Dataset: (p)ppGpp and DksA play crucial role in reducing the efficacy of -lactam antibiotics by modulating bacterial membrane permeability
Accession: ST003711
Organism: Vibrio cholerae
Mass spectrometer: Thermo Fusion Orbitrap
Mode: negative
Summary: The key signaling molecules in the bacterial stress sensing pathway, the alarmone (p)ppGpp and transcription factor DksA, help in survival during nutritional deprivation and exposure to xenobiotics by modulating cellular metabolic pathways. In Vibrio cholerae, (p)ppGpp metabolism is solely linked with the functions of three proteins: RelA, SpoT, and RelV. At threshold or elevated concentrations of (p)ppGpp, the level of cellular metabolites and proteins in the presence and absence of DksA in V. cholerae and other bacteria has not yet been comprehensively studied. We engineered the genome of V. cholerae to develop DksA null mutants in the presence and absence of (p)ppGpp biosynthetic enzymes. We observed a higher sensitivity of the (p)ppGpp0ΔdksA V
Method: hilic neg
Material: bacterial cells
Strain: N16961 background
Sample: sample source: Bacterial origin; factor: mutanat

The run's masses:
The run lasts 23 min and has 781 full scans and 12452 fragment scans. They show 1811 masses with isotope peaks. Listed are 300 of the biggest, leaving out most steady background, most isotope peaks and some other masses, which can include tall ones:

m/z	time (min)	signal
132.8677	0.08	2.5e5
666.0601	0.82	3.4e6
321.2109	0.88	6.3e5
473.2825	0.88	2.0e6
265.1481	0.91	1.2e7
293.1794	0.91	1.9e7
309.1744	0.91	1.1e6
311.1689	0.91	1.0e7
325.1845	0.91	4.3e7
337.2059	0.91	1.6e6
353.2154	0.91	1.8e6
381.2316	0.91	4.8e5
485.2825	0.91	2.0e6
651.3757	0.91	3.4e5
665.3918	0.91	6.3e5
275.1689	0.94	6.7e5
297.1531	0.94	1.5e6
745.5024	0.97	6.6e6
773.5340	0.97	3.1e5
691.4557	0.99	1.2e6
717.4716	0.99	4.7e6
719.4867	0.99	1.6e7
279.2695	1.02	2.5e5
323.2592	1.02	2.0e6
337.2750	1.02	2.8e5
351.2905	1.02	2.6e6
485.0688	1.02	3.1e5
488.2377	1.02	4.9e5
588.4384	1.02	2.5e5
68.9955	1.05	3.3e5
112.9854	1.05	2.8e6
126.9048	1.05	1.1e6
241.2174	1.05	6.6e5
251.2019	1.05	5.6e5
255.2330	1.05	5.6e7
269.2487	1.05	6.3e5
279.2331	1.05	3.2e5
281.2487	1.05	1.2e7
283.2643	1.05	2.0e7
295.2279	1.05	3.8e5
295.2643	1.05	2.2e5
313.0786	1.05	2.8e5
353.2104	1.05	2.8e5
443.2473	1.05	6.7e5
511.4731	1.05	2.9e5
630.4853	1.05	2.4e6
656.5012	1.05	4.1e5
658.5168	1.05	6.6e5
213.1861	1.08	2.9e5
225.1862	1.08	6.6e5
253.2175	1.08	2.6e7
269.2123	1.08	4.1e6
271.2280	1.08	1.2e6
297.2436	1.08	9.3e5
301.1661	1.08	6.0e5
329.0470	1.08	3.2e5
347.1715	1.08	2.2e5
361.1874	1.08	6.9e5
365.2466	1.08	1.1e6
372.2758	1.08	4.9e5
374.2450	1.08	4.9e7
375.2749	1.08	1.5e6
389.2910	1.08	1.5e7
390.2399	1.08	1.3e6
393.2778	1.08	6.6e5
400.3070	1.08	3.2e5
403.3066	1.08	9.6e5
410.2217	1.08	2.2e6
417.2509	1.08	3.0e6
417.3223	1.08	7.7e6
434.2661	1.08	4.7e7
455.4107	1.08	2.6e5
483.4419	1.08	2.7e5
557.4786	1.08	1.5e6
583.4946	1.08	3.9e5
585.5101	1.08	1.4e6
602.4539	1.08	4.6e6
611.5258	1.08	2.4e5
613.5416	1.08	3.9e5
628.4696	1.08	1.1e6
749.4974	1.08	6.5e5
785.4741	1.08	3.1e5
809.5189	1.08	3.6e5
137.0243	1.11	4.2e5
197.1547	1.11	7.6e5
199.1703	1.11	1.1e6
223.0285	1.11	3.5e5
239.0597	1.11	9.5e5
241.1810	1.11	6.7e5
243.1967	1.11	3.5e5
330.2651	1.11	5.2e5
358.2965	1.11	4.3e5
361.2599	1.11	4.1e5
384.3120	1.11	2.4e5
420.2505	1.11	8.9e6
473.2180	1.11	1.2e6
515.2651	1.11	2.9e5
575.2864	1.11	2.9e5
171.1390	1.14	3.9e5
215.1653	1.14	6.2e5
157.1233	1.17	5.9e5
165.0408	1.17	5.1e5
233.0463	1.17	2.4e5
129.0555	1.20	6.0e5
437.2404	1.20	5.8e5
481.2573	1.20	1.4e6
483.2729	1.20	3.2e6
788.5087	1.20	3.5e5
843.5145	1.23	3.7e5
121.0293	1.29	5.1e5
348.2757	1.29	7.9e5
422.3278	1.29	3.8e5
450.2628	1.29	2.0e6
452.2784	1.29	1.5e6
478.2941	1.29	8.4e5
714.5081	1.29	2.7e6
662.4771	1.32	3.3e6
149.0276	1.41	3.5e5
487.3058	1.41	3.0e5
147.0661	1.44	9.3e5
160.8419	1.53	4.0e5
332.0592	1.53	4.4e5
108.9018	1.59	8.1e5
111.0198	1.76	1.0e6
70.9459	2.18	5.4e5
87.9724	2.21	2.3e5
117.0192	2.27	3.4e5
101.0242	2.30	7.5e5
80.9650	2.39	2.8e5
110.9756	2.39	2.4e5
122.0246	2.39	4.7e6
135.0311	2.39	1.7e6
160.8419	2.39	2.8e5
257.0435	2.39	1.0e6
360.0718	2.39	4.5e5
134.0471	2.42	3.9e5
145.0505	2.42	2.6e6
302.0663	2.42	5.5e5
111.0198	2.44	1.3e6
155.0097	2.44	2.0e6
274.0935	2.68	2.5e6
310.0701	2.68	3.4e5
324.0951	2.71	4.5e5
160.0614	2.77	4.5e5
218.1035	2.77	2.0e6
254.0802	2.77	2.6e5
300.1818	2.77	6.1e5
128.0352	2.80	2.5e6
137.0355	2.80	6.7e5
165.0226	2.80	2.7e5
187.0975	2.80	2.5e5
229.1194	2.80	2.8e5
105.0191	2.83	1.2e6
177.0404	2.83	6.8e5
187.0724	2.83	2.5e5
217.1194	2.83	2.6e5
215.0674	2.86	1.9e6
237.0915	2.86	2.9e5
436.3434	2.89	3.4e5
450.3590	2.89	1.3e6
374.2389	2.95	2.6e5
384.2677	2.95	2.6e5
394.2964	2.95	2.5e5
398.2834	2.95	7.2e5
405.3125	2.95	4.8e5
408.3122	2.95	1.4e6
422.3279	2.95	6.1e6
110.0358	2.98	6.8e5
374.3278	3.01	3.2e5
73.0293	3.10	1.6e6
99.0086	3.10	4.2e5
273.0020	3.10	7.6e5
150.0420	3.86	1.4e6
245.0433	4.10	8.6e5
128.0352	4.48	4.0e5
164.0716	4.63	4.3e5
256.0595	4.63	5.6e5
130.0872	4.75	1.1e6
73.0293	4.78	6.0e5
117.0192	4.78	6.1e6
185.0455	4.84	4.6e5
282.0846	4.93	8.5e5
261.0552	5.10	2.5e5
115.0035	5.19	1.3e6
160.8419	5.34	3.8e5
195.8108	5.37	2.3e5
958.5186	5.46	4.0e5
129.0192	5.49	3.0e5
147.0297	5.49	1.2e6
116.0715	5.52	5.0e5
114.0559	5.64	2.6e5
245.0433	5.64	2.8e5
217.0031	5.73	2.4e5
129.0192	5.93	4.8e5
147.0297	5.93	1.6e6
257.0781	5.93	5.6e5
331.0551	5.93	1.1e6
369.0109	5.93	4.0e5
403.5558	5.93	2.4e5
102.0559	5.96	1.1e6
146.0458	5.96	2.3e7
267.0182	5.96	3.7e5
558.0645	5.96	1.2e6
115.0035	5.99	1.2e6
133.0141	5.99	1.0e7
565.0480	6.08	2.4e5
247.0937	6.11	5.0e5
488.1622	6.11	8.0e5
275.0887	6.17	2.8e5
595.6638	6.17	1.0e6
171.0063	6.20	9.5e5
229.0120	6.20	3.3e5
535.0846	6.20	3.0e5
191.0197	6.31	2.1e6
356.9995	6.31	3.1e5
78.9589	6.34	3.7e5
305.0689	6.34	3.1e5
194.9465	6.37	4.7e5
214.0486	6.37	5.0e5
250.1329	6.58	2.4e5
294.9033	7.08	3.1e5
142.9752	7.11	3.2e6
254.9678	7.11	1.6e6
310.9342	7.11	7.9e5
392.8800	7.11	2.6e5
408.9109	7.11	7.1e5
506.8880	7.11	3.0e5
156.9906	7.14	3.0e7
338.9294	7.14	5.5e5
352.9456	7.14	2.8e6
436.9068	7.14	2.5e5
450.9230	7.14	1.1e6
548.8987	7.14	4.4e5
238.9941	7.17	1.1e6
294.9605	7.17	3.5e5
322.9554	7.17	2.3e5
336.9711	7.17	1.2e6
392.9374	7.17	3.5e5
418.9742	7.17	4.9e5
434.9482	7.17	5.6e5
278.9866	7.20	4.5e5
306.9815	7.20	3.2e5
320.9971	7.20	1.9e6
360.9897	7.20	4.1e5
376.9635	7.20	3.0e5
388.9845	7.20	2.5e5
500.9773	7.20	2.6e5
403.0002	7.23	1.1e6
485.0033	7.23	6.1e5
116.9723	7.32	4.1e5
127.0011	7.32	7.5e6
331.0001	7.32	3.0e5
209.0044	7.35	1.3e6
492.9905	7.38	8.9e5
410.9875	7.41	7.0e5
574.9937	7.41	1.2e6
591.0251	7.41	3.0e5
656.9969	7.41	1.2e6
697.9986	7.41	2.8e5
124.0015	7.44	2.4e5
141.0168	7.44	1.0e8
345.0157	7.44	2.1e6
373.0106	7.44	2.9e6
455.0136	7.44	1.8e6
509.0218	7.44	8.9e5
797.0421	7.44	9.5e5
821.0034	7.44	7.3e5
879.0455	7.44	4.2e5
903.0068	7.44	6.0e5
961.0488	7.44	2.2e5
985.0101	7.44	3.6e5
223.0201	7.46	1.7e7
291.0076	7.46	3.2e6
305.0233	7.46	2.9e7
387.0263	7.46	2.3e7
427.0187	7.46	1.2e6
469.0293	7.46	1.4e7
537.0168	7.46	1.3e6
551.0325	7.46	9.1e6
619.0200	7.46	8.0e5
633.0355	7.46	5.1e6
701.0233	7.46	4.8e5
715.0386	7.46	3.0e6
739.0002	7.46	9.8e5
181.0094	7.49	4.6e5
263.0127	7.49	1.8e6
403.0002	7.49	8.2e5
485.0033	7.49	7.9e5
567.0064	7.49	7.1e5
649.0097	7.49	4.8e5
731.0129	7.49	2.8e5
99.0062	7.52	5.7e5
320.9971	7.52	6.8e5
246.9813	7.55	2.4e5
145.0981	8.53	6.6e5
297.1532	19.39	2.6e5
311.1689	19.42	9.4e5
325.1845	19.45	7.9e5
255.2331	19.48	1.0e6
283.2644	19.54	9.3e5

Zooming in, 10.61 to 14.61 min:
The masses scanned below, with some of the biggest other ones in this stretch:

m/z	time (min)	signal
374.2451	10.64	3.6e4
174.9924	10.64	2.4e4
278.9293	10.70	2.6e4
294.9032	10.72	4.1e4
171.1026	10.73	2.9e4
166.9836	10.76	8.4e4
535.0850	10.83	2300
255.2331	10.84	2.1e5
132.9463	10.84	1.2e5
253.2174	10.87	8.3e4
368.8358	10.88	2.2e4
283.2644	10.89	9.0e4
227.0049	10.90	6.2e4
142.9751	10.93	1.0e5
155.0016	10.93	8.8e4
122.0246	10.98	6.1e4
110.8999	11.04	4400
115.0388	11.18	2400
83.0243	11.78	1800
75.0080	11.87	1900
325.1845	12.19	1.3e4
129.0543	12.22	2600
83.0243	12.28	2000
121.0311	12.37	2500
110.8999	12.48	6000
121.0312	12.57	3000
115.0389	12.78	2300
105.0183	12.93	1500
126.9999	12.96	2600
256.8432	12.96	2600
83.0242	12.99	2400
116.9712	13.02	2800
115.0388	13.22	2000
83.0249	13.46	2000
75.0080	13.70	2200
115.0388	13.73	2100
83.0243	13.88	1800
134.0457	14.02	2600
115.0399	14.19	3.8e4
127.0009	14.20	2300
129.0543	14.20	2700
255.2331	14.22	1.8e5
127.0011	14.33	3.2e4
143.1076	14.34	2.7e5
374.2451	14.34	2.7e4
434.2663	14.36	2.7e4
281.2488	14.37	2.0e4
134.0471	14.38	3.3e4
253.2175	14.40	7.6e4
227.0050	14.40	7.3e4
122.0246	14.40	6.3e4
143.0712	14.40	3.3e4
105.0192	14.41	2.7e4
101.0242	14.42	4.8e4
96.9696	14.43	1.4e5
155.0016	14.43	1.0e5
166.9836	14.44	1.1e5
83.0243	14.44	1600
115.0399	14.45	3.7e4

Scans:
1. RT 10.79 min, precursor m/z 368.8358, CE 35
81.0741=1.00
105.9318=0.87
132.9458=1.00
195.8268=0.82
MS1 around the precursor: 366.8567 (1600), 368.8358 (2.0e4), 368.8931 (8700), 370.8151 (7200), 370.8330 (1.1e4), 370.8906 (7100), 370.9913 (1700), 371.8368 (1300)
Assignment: Likely inorganic or metal-containing ion.

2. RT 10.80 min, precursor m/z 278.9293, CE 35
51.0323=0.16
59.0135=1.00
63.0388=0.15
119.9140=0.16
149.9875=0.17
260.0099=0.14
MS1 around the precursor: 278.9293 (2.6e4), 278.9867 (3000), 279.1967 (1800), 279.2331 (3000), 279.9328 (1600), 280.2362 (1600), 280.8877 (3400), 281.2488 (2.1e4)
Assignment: Reads as salt cluster ion (C4H6O8ClNaK-). A better scan would help confirm this.

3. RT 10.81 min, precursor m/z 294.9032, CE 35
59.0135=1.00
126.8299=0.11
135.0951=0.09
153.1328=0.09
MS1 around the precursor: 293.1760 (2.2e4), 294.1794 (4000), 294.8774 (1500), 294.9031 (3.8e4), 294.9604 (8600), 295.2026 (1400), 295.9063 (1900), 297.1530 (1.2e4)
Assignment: Reads as salt cluster ion (C4H6O8ClK2-). A better scan would help confirm this.

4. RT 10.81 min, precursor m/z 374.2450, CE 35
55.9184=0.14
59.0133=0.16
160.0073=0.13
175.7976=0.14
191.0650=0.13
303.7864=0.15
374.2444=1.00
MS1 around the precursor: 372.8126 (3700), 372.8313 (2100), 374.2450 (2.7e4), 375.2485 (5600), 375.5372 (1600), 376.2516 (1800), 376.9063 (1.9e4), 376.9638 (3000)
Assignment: Best ion formula, uncertain: C21H32N3O3-. This ion alone may not settle the call.

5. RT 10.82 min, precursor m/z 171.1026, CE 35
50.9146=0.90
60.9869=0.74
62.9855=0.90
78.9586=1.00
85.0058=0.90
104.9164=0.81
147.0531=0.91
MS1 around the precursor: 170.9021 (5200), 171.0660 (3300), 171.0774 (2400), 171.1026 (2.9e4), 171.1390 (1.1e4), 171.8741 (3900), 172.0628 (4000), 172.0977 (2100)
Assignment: Best ion formula, uncertain: C9H15O3-. A better scan would help confirm this. Some main peaks are unassigned, so the spectrum may be mixed.

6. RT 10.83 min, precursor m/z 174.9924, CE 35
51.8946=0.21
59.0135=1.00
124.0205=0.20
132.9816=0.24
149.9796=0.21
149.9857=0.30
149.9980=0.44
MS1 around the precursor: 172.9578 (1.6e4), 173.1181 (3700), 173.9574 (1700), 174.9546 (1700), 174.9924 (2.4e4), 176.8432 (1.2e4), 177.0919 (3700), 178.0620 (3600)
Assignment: Precursor loses C2H2O to 132.9816.

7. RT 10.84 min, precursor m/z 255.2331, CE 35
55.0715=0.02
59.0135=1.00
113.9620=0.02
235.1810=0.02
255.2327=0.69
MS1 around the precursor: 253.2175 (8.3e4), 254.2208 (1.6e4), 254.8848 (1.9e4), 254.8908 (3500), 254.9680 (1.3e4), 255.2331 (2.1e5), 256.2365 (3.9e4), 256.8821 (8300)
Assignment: Likely formula C16H32O2 ([M-H]-, ion C16H31O2-).
Fragment ions: 255.2327 C16H31O2- precursor; 59.0135 C2H3O2-
Possible structures for C16H32O2 [M-H]- (probability): Tetradecyl acetate, CCCCCCCCCCCCCCOC(C)=O: 0.25; tetradecan-2-yl acetate, CCCCCCCCCCCCC(C)OC(C)=O: 0.03; other: 0.72

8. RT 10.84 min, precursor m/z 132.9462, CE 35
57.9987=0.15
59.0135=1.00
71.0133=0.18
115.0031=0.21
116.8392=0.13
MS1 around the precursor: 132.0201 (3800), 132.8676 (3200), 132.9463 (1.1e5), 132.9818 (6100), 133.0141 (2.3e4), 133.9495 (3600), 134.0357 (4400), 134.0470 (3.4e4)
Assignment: Unknown.

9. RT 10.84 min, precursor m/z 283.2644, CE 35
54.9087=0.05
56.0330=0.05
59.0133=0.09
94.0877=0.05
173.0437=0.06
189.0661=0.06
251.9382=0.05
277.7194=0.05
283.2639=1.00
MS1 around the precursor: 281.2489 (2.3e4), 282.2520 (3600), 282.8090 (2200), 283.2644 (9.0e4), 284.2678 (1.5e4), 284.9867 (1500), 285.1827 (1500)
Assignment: Ion formula C18H35O2-; adduct and structure open.

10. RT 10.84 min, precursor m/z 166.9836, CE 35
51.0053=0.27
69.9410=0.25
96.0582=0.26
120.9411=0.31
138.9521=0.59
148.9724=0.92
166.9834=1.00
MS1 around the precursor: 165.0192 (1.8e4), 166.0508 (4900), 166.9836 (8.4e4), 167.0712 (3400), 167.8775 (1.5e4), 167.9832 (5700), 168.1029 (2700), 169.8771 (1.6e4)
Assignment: Likely inorganic or metal-containing ion. A better scan would help confirm this.

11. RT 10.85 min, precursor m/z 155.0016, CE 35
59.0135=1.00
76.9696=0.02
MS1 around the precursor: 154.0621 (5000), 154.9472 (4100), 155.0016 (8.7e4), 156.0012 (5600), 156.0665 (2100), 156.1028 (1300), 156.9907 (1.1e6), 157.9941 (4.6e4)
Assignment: Best ion formula, uncertain: C3H7O5S-. This spectrum alone may not be enough to confirm it.
Fragment ions: 59.0135 C2H3O2- (CH4O3S lost)
Possible structures for C3H8O5S [M-H]- (probability): LLQ, O=S(=O)(O)CC(O)CO: 0.39; other: 0.61

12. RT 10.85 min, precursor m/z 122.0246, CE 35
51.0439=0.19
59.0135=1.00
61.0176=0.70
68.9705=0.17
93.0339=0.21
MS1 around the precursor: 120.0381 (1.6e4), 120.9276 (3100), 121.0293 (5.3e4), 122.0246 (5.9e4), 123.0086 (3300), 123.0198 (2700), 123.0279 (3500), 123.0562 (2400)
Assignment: Ion formula C6H4NO2-; adduct and structure open. A better scan would help confirm this.

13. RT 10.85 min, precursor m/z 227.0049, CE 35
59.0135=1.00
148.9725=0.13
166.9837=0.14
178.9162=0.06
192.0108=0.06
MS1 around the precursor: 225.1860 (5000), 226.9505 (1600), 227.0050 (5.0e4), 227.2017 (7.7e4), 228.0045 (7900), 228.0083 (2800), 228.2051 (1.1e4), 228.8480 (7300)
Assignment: No confident match or formula. The spectrum may be mixed.

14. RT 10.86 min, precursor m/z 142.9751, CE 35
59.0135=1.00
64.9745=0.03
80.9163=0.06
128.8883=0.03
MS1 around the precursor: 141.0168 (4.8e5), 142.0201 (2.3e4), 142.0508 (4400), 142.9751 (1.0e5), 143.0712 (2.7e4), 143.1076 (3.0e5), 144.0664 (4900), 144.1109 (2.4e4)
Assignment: Best ion formula, uncertain: C2H4ClO5-. This ion alone may not settle the call. The spectrum may be mixed.

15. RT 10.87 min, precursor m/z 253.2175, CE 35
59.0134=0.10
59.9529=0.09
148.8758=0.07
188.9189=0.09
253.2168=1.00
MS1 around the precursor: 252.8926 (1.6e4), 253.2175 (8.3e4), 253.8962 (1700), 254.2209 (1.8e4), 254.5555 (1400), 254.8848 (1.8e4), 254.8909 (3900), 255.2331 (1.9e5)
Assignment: Best ion formula, uncertain: C16H29O2-. A better scan would help confirm this.

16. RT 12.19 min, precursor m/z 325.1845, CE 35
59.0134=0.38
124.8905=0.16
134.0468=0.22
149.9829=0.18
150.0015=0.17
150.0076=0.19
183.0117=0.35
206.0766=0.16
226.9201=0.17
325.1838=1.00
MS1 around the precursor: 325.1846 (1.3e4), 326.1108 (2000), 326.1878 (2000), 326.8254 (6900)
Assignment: Best ion formula, uncertain: C18H29O3S-. This spectrum alone may not be enough to confirm it.

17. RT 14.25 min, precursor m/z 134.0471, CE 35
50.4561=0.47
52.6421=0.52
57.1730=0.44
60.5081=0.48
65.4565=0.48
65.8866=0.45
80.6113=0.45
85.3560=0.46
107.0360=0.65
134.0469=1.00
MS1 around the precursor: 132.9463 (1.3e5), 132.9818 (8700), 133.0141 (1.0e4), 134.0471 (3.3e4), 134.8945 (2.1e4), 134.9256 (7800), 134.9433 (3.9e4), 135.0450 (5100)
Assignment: Best ion formula, uncertain: C5H4N5-. Some main peaks are unassigned, so the spectrum may be mixed.

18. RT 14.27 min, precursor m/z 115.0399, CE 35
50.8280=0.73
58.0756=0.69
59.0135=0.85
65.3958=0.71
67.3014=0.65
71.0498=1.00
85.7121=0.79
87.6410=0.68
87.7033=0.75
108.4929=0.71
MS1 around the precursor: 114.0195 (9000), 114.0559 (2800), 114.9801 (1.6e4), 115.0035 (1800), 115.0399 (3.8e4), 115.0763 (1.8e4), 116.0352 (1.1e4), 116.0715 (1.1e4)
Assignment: Best ion formula, uncertain: C5H7O3-. Some main peaks are unassigned, so the spectrum may be mixed. The spectrum may be mixed.

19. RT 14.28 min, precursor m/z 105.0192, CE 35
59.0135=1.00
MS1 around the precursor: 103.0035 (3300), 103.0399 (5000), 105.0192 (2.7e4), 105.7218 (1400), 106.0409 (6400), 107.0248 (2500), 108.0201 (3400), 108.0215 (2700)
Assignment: Ion formula C3H5O4-; adduct and structure open. A better scan would help confirm this.
Fragment ions: 59.0135 C2H3O2- (CH2O2 lost)

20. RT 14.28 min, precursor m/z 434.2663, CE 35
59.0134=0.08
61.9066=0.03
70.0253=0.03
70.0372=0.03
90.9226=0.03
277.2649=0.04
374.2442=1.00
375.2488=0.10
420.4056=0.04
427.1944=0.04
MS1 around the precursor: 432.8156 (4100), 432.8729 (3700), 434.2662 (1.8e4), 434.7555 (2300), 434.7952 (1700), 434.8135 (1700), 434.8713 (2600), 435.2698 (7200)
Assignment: Best ion formula, uncertain: C23H36N3O5-. A better scan would help confirm this.
Fragment ions: 374.2442 C21H32N3O3- (C2H4O2 lost); 59.0134 C2H3O2-

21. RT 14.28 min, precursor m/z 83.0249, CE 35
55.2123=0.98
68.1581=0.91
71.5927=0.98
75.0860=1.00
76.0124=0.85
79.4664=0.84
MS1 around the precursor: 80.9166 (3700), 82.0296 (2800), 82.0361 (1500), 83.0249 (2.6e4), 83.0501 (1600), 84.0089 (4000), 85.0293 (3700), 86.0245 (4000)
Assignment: Best ion formula, uncertain: C3H3N2O-. A better scan would help confirm this. Some main peaks are unassigned, so the spectrum may be mixed.

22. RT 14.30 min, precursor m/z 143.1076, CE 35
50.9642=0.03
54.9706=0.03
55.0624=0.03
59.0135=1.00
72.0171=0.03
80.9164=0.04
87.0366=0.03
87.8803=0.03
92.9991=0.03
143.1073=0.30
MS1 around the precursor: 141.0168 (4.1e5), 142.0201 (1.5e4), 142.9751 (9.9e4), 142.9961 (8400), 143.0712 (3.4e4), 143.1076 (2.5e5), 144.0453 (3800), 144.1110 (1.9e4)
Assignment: Likely formula C8H16O2 ([M-H]-, ion C8H15O2-). A better scan would help confirm this.
Fragment ions: 143.1073 C8H15O2- precursor; 59.0135 C2H3O2- (C6H12 lost)
Possible structures for C8H16O2 [M-H]- (probability): Hexyl acetate, CCCCCCOC(C)=O: 0.22; other: 0.78

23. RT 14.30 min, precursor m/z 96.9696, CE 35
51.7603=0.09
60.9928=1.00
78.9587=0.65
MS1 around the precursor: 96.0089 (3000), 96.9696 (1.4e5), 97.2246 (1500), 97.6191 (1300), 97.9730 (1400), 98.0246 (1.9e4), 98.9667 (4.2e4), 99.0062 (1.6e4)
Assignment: Best ion formula, uncertain: CH2ClO3-. A better scan would help confirm this.
Fragment ions: 78.9587 CClO2- (H2O lost); 60.9928 CHO3- (HCl lost)
Possible structures (probability): chloromethanetriol, OC(O)(O)Cl as [M-H]-: 0.19; Carbonic acid, O=C(O)O as [M+Cl]-: 0.05; other: 0.76

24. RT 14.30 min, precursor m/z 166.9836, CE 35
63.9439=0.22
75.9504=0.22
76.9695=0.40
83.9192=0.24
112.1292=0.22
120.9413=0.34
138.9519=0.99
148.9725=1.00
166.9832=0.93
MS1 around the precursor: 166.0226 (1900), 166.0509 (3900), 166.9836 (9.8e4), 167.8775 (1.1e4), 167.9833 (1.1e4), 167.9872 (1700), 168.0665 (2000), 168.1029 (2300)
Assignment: Likely inorganic or metal-containing ion.

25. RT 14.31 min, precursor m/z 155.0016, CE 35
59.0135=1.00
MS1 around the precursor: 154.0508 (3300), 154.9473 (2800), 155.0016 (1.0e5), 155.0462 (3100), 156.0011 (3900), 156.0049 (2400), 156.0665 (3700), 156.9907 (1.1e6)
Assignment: Best ion formula, uncertain: C3H7O5S-. This spectrum alone may not be enough to confirm it.
Fragment ions: 59.0135 C2H3O2- (CH4O3S lost)
Possible structures for C3H8O5S [M-H]- (probability): LLQ, O=S(=O)(O)CC(O)CO: 0.45; 2,2-dihydroxypropane-1-sulfonic acid, CC(O)(O)CS(=O)(=O)O: 0.03; other: 0.52

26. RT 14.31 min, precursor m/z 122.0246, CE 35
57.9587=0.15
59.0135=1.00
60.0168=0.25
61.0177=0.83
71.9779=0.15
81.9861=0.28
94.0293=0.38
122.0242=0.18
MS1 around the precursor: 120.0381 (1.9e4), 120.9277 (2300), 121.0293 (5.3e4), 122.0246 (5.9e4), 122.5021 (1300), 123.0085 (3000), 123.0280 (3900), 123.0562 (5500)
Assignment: Likely formula C6H5NO2 ([M-H]-, ion C6H4NO2-).

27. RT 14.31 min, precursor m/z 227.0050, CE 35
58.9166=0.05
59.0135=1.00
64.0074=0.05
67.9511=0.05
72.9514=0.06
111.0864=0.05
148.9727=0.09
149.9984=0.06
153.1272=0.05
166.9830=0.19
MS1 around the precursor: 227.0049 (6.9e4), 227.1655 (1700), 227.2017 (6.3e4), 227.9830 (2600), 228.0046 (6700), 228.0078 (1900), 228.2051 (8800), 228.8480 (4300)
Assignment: Precursor loses C2H4O2 to 166.9830.

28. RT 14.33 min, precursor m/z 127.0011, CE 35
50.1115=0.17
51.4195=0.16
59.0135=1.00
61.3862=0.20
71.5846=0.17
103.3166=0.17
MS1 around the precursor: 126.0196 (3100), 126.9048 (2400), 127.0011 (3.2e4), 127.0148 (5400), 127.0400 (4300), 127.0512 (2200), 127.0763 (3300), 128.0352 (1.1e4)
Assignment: Likely formula C3H6O4 ([M+Na-2H]-, ion C3H4NaO4-). This ion alone may not settle the call.
Fragment ions: 59.0135 C2H3O2- (CHNaO2 lost)

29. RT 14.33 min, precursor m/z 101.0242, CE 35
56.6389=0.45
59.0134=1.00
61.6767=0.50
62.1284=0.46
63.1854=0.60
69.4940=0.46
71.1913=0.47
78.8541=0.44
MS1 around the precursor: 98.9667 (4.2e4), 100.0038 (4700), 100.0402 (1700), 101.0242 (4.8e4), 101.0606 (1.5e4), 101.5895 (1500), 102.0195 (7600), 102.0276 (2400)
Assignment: Ion formula C4H5O3-; adduct and structure open. A better scan would help confirm this. Some main peaks are unassigned, so the spectrum may be mixed.

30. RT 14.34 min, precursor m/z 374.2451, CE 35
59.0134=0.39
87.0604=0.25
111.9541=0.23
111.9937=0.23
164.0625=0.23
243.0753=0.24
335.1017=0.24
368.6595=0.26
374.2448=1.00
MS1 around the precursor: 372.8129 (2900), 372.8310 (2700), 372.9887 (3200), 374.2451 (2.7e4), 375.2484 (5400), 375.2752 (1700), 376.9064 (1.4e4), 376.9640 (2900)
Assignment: Best ion formula, uncertain: C21H32N3O3-. This ion alone may not settle the call.

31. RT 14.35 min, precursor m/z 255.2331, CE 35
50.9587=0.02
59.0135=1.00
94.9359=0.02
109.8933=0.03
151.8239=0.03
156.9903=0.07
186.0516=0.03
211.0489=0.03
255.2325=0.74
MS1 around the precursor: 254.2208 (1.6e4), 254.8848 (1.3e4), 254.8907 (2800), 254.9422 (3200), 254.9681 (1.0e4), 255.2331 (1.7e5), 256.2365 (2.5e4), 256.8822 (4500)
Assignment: Likely formula C16H32O2 ([M-H]-, ion C16H31O2-). A better scan would help confirm this.
Fragment ions: 255.2325 C16H31O2- precursor; 59.0135 C2H3O2-
Possible structures for C16H32O2 [M-H]- (probability): Tetradecyl acetate, CCCCCCCCCCCCCCOC(C)=O: 0.13; tetradecan-2-yl acetate, CCCCCCCCCCCCC(C)OC(C)=O: 0.03; other: 0.84

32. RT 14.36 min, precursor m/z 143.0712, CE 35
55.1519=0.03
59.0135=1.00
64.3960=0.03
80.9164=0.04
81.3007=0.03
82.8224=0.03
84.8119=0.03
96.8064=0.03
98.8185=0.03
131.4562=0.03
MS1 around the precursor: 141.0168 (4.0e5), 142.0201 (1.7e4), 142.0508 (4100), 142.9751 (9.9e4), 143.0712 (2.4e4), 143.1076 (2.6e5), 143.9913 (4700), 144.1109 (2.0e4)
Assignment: Likely formula C7H12O3 ([M-H]-, ion C7H11O3-). The spectrum may be mixed.
Fragment ions: 59.0135 C2H3O2- (C5H8O lost)

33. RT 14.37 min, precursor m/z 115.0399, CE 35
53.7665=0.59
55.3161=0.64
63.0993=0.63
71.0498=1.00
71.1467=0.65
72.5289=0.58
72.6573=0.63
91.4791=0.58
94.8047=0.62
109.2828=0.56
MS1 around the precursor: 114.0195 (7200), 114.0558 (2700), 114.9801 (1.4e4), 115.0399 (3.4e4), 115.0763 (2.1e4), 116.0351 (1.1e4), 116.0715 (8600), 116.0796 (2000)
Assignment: Best ion formula, uncertain: C5H7O3-. A better scan would help confirm this. Some main peaks are unassigned, so the spectrum may be mixed. The spectrum may be mixed.

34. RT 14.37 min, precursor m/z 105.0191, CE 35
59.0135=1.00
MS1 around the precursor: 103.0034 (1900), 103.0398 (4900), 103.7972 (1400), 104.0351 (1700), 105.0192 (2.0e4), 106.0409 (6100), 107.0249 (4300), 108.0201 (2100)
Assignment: Ion formula C3H5O4-; adduct and structure open. A better scan would help confirm this.
Fragment ions: 59.0135 C2H3O2- (CH2O2 lost)

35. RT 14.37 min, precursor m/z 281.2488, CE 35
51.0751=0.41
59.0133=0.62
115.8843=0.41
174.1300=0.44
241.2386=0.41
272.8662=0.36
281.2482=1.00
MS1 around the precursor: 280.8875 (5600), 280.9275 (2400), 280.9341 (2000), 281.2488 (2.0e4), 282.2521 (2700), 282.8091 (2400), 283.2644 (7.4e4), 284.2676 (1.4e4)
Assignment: Best ion formula, uncertain: C18H33O2-. A better scan would help confirm this. Some main peaks are unassigned, so the spectrum may be mixed.

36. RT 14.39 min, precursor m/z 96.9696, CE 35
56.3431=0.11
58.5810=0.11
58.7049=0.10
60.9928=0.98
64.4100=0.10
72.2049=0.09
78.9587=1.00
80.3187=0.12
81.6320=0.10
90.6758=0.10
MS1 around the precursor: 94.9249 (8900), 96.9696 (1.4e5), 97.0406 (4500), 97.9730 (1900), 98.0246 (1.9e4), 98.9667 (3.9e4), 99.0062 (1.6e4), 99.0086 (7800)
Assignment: Best ion formula, uncertain: CH2ClO3-. A better scan would help confirm this.
Fragment ions: 78.9587 CClO2- (H2O lost); 60.9928 CHO3- (HCl lost)
Possible structures (probability): chloromethanetriol, OC(O)(O)Cl as [M-H]-: 0.19; Carbonic acid, O=C(O)O as [M+Cl]-: 0.04; other: 0.77

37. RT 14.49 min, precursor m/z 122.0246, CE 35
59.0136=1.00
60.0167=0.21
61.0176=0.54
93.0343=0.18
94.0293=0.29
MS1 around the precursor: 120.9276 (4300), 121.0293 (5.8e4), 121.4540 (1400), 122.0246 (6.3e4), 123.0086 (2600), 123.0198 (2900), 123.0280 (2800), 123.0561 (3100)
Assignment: Likely formula C6H5NO2 ([M-H]-, ion C6H4NO2-).

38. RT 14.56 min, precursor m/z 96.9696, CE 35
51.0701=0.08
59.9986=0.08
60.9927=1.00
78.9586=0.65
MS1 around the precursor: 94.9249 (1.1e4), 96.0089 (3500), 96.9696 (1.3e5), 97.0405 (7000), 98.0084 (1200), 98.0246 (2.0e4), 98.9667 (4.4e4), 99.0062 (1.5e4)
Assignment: Likely formula CH3ClO3 ([M-H]-, ion CH2ClO3-). A better scan would help confirm this.
Fragment ions: 78.9586 CClO2- (H2O lost); 60.9927 CHO3- (HCl lost)
Possible structures (probability): chloromethanetriol, OC(O)(O)Cl as [M-H]-: 0.24; Carbonic acid, O=C(O)O as [M+Cl]-: 0.06; other: 0.70

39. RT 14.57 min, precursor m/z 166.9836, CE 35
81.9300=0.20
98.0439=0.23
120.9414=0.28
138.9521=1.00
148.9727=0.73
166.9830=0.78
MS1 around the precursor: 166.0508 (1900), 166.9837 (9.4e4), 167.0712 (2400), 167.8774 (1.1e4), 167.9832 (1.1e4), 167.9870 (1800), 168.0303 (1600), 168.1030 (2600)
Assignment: Likely inorganic or metal-containing ion.

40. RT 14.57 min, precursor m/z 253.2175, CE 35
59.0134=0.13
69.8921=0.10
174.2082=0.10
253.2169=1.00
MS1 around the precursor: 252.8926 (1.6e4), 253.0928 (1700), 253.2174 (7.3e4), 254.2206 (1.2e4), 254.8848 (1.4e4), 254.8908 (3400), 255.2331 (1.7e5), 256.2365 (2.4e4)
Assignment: Best ion formula, uncertain: C16H29O2-.

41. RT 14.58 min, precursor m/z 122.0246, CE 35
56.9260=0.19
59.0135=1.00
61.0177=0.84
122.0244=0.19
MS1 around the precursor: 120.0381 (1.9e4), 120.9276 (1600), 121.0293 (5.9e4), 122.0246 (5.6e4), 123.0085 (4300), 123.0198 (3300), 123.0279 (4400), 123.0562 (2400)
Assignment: Ion formula C6H4NO2-; adduct and structure open. A better scan would help confirm this.

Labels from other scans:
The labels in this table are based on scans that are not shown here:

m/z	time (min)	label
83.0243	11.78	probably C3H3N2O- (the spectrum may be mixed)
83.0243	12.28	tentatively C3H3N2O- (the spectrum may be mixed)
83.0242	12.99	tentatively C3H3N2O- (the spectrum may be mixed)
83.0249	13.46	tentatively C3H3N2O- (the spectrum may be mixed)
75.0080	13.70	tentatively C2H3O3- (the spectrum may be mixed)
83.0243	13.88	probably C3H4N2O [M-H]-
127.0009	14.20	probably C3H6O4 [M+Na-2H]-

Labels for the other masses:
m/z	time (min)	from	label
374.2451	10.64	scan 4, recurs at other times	tentatively C21H32N3O3- (perhaps background, or a peak's tail)
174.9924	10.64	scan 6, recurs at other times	unassigned (perhaps background, or a peak's tail)
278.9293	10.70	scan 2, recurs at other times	probably a salt cluster ion (perhaps background, or a peak's tail)
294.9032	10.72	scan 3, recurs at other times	probably a salt cluster ion (perhaps background, or a peak's tail)
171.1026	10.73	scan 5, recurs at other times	tentatively C9H15O3- (the spectrum may be mixed) (perhaps background, or a peak's tail)
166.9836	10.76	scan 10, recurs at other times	probably an inorganic or metal-containing ion (perhaps background, or a peak's tail)
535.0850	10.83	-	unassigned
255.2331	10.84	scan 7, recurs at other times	probably C16H32O2 [M-H]- (perhaps background, or a peak's tail)
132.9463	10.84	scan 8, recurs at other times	unassigned (perhaps background, or a peak's tail)
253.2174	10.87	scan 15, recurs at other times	tentatively C16H29O2- (perhaps background, or a peak's tail)
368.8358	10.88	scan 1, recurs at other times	probably an inorganic or metal-containing ion (perhaps background, or a peak's tail)
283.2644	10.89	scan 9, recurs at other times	probably C18H35O2- (perhaps background, or a peak's tail)
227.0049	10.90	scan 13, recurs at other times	unassigned (perhaps background, or a peak's tail)
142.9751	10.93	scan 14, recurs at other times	tentatively C2H4ClO5- (the spectrum may be mixed) (perhaps background, or a peak's tail)
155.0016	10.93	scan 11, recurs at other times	tentatively C3H7O5S- (perhaps background, or a peak's tail)
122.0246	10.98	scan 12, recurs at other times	probably C6H4NO2- (perhaps background, or a peak's tail)
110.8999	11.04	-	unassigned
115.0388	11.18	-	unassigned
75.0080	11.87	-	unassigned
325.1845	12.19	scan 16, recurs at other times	tentatively C18H29O3S- (perhaps background, or a peak's tail)
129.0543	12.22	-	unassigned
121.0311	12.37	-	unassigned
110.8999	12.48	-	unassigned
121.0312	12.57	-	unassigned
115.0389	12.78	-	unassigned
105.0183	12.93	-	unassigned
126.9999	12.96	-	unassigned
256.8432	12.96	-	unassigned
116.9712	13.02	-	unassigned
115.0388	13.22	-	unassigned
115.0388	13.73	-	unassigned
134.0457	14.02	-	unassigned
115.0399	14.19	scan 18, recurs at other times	tentatively C5H7O3- (the spectrum may be mixed) (perhaps background, or a peak's tail)
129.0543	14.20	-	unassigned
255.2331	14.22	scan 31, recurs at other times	probably C16H32O2 [M-H]- (perhaps background, or a peak's tail)
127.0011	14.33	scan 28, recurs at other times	probably C3H6O4 [M+Na-2H]- (perhaps background, or a peak's tail)
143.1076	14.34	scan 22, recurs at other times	probably C8H16O2 [M-H]- (perhaps background, or a peak's tail)
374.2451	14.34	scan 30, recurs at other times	tentatively C21H32N3O3- (perhaps background, or a peak's tail)
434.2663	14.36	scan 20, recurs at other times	tentatively C23H36N3O5- (perhaps background, or a peak's tail)
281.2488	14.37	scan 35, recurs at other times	tentatively C18H33O2- (the spectrum may be mixed) (perhaps background, or a peak's tail)
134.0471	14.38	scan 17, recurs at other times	tentatively C5H4N5- (the spectrum may be mixed) (perhaps background, or a peak's tail)
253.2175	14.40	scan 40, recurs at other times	tentatively C16H29O2- (perhaps background, or a peak's tail)
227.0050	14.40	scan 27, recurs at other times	unassigned (perhaps background, or a peak's tail)
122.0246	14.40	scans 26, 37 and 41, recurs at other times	probably C6H5NO2 [M-H]- (perhaps background, or a peak's tail)
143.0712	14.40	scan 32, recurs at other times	probably C7H12O3 [M-H]- (the spectrum may be mixed) (perhaps background, or a peak's tail)
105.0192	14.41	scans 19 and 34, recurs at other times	probably C3H5O4- (perhaps background, or a peak's tail)
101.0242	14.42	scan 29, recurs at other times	probably C4H5O3- (the spectrum may be mixed) (perhaps background, or a peak's tail)
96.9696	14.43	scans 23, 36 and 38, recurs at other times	probably CH3ClO3 [M-H]- (perhaps background, or a peak's tail)
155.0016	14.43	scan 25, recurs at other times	tentatively C3H7O5S- (perhaps background, or a peak's tail)
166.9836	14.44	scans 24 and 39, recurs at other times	probably an inorganic or metal-containing ion (perhaps background, or a peak's tail)
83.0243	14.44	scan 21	tentatively C3H3N2O- (the spectrum may be mixed)
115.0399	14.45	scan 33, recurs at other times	tentatively C5H7O3- (the spectrum may be mixed) (perhaps background, or a peak's tail)